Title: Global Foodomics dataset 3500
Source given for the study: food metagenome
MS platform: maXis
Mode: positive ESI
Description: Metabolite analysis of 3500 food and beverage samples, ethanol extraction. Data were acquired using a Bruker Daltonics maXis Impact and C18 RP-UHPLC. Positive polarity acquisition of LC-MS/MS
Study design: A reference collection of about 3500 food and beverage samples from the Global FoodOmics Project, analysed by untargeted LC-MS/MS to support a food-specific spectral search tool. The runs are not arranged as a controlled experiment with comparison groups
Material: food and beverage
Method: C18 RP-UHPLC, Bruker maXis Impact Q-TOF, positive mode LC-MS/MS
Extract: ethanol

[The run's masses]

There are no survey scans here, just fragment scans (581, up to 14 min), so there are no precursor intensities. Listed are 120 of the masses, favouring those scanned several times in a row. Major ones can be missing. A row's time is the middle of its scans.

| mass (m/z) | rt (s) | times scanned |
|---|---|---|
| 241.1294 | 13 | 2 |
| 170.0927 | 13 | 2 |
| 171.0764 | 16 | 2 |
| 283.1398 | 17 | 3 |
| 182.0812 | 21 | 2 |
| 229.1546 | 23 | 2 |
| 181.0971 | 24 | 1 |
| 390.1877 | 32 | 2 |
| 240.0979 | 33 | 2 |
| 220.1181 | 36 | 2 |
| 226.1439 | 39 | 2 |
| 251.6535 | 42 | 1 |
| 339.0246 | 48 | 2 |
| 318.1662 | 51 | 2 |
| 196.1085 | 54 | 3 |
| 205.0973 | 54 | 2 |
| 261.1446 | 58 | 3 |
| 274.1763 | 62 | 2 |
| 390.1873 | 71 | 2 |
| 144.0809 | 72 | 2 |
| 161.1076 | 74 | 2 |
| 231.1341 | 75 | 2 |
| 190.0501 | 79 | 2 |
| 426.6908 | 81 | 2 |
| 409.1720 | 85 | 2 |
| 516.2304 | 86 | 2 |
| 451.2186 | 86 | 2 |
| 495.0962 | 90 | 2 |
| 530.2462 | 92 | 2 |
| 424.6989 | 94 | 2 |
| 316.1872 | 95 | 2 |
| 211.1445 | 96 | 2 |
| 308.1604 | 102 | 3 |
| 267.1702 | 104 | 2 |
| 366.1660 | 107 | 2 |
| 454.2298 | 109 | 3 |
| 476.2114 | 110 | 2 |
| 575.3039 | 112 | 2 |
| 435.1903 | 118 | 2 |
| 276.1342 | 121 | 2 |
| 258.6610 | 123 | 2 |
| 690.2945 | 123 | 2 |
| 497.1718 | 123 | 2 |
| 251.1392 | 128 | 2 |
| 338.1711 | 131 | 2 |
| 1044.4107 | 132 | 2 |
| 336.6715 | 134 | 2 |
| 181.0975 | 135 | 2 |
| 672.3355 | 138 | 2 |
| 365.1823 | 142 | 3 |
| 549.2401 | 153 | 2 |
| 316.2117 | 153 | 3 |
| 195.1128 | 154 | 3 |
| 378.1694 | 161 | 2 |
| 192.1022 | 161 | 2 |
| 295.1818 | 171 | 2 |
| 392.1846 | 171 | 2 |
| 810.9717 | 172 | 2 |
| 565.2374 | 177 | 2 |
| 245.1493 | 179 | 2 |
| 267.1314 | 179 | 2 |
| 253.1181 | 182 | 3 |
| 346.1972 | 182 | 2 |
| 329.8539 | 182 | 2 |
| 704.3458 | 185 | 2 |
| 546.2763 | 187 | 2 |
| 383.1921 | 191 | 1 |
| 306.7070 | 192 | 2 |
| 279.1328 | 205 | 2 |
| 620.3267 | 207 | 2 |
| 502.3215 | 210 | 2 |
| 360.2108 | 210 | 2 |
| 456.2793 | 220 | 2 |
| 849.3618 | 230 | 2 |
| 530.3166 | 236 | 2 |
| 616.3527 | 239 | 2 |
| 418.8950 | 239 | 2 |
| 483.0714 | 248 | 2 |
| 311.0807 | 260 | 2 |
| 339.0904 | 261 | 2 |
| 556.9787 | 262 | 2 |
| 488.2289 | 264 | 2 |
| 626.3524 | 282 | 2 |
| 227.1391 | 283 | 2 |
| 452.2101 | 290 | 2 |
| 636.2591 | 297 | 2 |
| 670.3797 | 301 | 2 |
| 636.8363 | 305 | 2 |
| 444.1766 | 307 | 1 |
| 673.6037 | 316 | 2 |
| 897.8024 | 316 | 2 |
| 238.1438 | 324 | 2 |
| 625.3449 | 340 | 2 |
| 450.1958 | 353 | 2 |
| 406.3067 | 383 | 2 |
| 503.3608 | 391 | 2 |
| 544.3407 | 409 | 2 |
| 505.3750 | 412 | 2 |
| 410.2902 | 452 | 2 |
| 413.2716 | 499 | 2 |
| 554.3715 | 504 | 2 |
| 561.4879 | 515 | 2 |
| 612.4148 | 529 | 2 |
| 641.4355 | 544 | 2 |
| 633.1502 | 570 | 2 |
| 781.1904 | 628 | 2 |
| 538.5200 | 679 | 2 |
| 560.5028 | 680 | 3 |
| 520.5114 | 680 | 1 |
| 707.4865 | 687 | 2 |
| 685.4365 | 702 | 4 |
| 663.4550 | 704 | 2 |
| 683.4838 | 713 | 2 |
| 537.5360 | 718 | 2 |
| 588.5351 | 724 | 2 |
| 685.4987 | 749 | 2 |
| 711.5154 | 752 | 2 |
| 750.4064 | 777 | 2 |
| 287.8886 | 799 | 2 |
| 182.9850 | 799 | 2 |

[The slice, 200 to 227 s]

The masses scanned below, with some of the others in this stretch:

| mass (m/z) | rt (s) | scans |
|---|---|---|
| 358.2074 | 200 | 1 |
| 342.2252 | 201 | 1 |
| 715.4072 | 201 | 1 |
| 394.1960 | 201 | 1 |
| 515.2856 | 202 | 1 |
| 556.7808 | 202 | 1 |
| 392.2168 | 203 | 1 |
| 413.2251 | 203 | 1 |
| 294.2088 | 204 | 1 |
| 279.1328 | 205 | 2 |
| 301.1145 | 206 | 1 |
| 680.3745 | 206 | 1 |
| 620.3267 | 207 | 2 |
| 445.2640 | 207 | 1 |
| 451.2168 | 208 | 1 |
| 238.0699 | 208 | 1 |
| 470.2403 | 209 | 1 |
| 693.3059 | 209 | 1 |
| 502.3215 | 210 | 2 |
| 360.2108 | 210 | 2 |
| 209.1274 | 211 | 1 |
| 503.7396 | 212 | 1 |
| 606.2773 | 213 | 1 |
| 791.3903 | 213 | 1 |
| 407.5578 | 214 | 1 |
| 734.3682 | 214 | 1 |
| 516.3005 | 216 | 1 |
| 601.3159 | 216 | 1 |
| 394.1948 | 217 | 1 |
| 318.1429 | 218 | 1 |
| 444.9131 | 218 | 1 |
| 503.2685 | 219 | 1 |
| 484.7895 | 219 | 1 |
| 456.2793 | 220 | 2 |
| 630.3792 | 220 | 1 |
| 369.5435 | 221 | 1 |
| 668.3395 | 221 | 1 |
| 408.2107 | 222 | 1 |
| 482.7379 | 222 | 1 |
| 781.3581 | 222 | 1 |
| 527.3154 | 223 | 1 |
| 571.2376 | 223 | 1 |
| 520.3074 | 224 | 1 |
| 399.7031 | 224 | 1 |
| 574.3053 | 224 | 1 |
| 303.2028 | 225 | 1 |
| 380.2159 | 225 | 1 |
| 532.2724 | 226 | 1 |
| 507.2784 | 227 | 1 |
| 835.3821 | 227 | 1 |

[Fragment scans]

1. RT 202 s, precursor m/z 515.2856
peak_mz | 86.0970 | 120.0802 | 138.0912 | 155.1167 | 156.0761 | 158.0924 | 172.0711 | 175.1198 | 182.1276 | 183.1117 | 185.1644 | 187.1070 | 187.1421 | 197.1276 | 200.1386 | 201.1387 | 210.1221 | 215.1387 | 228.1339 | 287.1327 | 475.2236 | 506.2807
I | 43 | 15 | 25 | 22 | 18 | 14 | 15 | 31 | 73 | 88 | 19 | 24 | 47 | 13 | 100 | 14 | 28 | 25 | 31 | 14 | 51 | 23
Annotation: Ion formula probably C25H40N4NaO6+. This spectrum alone may not be enough to confirm it. Confidence 0.59.
Fragment ions:
  287.1327 C9H20N4NaO5+
  215.1387 C10H19N2O3+
  210.1221 C8H17N3NaO2+
  201.1387 C13H17N2+
  185.1644 C10H21N2O+
  183.1117 C7H16N2NaO2+
  182.1276 C7H17N3NaO+
  175.1198 C6H15N4O2+
  158.0924 C6H12N3O2+
  155.1167 C6H16N2NaO+
  138.0912 C8H12NO+
  120.0802 C8H10N+
  86.0970 C5H12N+

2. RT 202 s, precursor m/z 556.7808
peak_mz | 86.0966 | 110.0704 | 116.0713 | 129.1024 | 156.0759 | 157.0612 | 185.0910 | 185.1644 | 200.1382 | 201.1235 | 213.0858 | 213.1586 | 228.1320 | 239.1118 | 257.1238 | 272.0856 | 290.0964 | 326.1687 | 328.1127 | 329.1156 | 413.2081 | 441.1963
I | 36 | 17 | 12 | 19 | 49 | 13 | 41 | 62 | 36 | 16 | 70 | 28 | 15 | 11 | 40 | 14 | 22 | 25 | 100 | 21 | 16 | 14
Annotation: By mass alone: 157.0612 C6H9N2O3+, 116.0713 C5H10NO2+, 86.0966 C5H12N+. No formula scored well. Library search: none.

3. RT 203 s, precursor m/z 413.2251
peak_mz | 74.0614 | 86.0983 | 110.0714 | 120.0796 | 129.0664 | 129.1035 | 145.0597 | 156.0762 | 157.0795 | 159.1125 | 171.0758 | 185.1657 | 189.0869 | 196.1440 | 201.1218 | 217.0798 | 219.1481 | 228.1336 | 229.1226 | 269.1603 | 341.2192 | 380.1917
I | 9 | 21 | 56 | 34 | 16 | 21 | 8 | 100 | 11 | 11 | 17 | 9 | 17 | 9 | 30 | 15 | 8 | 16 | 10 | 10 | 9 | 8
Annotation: By mass alone: 129.0664 C5H9N2O2+, 110.0714 C5H8N3+. No formula scored well. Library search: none.

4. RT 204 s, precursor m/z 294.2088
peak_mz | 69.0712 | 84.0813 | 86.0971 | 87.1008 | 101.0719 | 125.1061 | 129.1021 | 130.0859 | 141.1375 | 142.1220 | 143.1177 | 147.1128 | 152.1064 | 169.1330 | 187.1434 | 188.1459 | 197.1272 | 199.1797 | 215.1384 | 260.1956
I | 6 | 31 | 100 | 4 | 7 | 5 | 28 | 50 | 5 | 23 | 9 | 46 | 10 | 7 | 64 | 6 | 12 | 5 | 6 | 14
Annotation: By mass alone: 86.0971 C5H12N+, 84.0813 C5H10N+. No formula scored well. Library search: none.

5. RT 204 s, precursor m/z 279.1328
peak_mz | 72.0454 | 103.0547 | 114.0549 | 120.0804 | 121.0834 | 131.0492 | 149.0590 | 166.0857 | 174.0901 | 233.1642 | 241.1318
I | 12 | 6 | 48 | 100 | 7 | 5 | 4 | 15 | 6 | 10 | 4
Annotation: By mass alone: 120.0804 C8H10N+, 114.0549 C5H8NO2+, 103.0547 C8H7+. No formula scored well. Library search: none.

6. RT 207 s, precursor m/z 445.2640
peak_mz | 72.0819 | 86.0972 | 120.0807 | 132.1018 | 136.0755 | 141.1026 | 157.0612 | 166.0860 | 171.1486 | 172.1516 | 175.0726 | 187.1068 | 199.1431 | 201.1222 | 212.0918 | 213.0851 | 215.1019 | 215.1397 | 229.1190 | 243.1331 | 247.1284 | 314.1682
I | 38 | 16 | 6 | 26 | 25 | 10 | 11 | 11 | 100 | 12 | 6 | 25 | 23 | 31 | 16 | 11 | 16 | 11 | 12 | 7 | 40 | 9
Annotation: By mass alone: 157.0612 C6H9N2O3+, 141.1026 C7H13N2O+, 120.0807 C8H10N+, 86.0972 C5H12N+. No formula scored well. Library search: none.

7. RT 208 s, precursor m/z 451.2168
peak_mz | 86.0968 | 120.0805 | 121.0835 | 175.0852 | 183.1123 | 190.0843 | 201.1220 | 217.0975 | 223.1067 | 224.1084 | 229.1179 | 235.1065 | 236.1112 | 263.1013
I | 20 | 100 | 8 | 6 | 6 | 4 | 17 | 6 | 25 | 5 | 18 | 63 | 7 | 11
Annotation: By mass alone: 120.0805 C8H10N+, 86.0968 C5H12N+. No formula scored well. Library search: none. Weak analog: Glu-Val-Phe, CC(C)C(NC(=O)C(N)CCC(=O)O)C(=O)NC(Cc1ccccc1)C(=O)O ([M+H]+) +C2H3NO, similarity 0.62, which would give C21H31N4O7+.

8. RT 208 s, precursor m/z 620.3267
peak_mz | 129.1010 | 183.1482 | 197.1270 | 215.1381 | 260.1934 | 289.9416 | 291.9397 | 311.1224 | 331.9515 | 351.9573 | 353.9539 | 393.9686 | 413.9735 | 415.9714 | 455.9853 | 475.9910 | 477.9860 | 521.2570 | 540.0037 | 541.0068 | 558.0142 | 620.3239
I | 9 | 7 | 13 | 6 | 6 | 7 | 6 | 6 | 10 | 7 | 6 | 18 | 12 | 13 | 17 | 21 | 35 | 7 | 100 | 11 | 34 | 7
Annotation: Composition C30H46N5O9+; not identified further. A better scan would help confirm this. Much of the strong signal is not assigned to this ion.

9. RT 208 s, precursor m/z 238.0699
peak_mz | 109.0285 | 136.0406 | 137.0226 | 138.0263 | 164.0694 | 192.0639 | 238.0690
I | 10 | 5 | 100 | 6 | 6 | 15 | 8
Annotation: Neutral losses: CH2O2 to 192.0639, C5H7NO3 to 109.0285. By mass alone: 109.0285 C6H5O2+. No formula scored well. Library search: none.

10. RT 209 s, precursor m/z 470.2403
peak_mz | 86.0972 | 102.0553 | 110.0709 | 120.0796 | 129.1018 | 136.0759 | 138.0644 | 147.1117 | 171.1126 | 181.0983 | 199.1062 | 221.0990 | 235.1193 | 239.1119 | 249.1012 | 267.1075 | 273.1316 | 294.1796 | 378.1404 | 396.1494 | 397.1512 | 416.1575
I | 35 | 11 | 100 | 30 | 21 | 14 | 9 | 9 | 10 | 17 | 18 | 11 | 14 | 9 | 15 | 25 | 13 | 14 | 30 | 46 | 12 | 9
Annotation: By mass alone: 136.0759 C8H10NO+, 110.0709 C5H8N3+, 102.0553 C4H8NO2+, 86.0972 C5H12N+. No formula scored well. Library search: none.

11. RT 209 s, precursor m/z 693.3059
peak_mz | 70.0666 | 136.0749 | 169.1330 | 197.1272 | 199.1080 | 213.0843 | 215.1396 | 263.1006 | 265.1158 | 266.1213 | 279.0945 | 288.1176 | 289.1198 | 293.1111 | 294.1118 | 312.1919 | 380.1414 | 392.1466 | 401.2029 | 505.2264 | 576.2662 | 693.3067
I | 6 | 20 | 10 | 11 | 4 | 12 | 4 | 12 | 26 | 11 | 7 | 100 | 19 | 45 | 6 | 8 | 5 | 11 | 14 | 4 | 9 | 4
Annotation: Likely formula C31H44N6O12 ([M+H]+, ion C31H45N6O12+). Confidence 0.93. Likely class: Polypeptides.
Fragment ions:
  693.3067 C31H45N6O12+ (precursor)
  576.2662 C27H38N5O9+
  505.2264 C19H33N6O10+
  392.1466 C18H22N3O7+
  312.1919 C15H26N3O4+
  279.0945 C8H15N4O7+
  265.1158 C8H17N4O6+
  215.1396 C10H19N2O3+
  213.0843 C4H13N4O6+
  199.1080 C9H15N2O3+
  197.1272 C8H15N5O+•
  169.1330 C9H17N2O+
  136.0749 C6H8N4+•

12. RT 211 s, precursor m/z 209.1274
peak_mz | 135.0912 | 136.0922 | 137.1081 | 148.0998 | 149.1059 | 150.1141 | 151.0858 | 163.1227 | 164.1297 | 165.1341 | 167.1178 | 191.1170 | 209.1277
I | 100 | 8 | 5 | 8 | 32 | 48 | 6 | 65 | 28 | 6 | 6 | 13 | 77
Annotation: Neutral losses: H2O to 191.1170, CH2O2 to 163.1227, C2H4O2 to 149.1059. By mass alone: 137.1081 C8H13N2+. No formula scored well. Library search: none.

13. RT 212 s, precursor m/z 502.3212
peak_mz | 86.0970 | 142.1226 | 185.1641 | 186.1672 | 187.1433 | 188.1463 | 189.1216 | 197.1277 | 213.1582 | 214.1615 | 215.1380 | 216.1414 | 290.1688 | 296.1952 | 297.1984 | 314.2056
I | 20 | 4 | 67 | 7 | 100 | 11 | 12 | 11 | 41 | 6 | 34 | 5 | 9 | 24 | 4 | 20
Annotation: Likely formula C23H43N5O7 ([M+H]+, ion C23H44N5O7+). Confidence 1.00.
Fragment ions:
  197.1277 C8H15N5O+•
  142.1226 C8H16NO+
  86.0970 C5H12N+

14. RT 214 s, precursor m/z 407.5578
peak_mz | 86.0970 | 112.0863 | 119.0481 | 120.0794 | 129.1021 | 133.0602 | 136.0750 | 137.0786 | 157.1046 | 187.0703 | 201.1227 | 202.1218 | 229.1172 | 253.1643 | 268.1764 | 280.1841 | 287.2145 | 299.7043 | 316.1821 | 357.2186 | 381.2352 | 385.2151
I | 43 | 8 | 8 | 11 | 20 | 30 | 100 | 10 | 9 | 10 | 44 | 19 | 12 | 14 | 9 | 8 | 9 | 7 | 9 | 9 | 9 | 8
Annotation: By mass alone: 86.0970 C5H12N+. No formula scored well. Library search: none.

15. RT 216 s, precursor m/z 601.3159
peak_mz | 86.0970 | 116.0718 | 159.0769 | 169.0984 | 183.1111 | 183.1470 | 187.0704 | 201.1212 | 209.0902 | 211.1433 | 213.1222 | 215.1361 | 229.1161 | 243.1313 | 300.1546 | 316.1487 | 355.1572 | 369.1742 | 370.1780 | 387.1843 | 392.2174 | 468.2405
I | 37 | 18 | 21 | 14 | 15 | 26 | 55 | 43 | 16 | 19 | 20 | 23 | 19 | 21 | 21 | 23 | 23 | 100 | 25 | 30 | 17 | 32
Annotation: By mass alone: 159.0769 C6H11N2O3+, 86.0970 C5H12N+. No formula scored well. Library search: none.

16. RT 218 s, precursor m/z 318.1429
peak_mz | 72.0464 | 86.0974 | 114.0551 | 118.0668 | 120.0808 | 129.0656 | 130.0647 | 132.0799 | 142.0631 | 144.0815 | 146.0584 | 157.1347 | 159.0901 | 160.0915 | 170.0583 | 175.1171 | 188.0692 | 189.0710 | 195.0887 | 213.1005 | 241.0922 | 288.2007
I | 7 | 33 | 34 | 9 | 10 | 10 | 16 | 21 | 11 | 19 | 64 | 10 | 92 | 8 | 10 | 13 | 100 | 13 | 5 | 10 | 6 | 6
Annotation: By mass alone: 144.0815 C10H10N+, 129.0656 C5H9N2O2+, 120.0808 C8H10N+, 114.0551 C5H8NO2+. No formula scored well. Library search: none.

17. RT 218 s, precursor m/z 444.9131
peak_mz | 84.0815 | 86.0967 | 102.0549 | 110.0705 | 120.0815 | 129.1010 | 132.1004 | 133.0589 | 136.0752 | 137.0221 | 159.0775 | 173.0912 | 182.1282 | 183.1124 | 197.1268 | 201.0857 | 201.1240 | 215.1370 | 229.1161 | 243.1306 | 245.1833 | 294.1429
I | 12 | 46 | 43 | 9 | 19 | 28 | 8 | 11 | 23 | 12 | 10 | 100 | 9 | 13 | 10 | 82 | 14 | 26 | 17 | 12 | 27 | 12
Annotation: By mass alone: 120.0815 C8H10N+, 102.0549 C4H8NO2+, 86.0967 C5H12N+, 84.0815 C5H10N+. No formula scored well. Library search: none.

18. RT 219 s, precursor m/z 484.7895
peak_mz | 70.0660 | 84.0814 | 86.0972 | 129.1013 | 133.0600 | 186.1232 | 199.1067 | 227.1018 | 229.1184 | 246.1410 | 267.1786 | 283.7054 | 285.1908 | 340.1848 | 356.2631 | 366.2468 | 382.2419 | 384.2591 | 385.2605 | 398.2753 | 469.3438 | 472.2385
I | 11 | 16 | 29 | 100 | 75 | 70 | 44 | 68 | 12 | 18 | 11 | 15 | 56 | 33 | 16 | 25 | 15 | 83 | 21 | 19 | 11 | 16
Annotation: By mass alone: 86.0972 C5H12N+, 84.0814 C5H10N+. No formula scored well. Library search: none.

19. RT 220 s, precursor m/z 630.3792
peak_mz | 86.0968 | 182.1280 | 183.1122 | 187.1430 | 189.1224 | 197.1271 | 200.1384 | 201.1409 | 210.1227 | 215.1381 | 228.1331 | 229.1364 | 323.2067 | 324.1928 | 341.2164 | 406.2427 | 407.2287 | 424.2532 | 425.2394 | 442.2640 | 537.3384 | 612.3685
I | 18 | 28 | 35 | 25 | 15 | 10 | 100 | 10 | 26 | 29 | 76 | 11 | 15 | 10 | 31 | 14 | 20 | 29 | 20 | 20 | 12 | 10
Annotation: Likely formula C28H51N7O9 ([M+H]+, ion C28H52N7O9+). Confidence 0.92. Likely class: Carboxylic acids and derivatives.
Fragment ions:
  442.2640 C15H36N7O8+
  425.2394 C20H33N4O6+
  424.2532 C15H34N7O7+
  406.2427 C15H32N7O6+
  323.2067 C15H31O7+
  228.1331 C8H16N6O2+•
  210.1227 C8H14N6O+•
  197.1271 C8H15N5O+•
  183.1122 C7H13N5O+•
  182.1280 C7H14N6+•
  86.0968 C5H12N+

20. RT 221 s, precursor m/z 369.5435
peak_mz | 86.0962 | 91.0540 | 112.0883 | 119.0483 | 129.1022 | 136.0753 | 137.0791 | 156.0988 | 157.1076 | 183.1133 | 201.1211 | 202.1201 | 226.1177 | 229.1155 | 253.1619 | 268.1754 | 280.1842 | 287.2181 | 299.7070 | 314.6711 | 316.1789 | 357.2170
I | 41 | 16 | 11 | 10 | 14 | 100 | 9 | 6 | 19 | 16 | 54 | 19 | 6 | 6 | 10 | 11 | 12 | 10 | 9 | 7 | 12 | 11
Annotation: By mass alone: 91.0540 C7H7+, 86.0962 C5H12N+. No formula scored well. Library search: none.

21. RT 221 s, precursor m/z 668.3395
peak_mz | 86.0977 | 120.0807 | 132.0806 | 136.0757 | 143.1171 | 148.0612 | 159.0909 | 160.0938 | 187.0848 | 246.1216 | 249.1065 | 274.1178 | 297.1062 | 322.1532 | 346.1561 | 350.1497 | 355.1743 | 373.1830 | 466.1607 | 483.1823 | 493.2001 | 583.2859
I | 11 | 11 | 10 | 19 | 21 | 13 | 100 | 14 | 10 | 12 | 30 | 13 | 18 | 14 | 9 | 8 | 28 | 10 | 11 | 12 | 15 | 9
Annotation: Ion formula probably C28H51KN7O9+. This ion alone may not settle the call. Confidence 0.70.
Fragment ions:
  583.2859 C24H44KN6O8+ loss of C4H7NO
  466.1607 C19H29KN3O8+
  373.1830 C14H25N6O6+
  346.1561 C21H20N3O2+
  322.1532 C14H25KN3O3+
  246.1216 C8H21KN3O3+
  187.0848 C6H16KN2O2+
  136.0757 C8H10NO+
  132.0806 C9H10N+
  120.0807 C8H10N+

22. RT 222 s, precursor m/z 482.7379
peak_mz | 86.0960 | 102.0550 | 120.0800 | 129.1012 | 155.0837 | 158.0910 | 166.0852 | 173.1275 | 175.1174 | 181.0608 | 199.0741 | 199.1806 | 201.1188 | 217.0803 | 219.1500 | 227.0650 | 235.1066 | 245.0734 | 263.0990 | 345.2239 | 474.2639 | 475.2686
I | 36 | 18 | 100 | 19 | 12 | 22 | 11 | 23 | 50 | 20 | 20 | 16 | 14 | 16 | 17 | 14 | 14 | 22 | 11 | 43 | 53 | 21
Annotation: By mass alone: 102.0550 C4H8NO2+, 86.0960 C5H12N+. No formula scored well. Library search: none.

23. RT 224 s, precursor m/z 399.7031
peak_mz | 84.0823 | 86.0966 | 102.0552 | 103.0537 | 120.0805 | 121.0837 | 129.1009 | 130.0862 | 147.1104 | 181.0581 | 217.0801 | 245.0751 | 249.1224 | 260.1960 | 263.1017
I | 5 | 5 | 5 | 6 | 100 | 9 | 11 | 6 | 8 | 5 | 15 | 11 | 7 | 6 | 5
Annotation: By mass alone: 130.0862 C6H12NO2+, 120.0805 C8H10N+. No formula scored well. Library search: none.

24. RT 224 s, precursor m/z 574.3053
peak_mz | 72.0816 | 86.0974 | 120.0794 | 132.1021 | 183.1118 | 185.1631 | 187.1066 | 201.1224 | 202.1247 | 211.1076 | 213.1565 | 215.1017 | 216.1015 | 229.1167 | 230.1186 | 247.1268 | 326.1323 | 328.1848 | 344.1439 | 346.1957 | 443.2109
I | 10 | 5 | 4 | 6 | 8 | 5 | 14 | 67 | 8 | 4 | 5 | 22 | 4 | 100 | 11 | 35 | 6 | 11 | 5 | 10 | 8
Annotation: By mass alone: 132.1021 C6H14NO2+, 72.0816 C4H10N+. No formula scored well. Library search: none.

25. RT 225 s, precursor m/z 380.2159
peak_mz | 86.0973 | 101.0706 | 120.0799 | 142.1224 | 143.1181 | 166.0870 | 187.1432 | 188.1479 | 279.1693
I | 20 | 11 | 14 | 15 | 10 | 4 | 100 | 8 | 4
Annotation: By mass alone: 143.1181 C7H15N2O+, 101.0706 C4H9N2O+, 86.0973 C5H12N+. No formula scored well. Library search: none.

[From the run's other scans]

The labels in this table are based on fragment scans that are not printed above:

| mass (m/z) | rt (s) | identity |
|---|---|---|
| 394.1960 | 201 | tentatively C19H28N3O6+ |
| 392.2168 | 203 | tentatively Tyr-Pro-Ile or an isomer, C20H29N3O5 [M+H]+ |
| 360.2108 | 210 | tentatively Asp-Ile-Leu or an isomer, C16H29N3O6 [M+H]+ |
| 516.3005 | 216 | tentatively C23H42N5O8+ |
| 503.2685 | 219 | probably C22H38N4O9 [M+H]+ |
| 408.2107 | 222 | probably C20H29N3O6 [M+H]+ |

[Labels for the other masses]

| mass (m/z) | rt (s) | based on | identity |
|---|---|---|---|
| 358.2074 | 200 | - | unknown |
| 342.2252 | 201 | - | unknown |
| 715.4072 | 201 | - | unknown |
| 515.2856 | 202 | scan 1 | tentatively C25H40N4NaO6+ |
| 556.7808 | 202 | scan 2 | unknown |
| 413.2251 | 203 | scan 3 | unknown |
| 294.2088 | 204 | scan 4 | unknown |
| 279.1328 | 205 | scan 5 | unknown |
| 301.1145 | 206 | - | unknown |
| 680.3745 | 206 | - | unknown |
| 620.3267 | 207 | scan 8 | probably C30H46N5O9+ (the spectrum may be mixed) |
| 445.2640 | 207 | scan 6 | unknown |
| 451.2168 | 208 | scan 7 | unknown |
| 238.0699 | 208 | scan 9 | unknown |
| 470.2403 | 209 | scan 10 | unknown |
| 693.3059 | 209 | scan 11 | probably C31H44N6O12 [M+H]+ |
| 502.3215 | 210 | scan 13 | probably C23H43N5O7 [M+H]+ |
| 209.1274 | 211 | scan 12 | unknown |
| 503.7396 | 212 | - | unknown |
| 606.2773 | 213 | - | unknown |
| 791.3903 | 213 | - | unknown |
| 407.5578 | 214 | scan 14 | unknown |
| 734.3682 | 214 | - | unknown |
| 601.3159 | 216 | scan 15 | unknown |
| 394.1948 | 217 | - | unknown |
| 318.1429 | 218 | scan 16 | unknown |
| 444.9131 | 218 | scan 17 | unknown |
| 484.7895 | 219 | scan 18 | unknown |
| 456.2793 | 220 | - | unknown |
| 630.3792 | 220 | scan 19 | probably C28H51N7O9 [M+H]+ |
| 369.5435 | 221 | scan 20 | unknown |
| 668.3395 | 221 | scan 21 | tentatively C28H51KN7O9+ |
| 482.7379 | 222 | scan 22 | unknown |
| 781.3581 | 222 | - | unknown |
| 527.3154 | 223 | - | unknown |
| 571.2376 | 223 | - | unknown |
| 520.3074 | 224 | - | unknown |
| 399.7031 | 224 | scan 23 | unknown |
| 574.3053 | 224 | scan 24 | unknown |
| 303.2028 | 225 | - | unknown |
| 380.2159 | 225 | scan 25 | unknown |
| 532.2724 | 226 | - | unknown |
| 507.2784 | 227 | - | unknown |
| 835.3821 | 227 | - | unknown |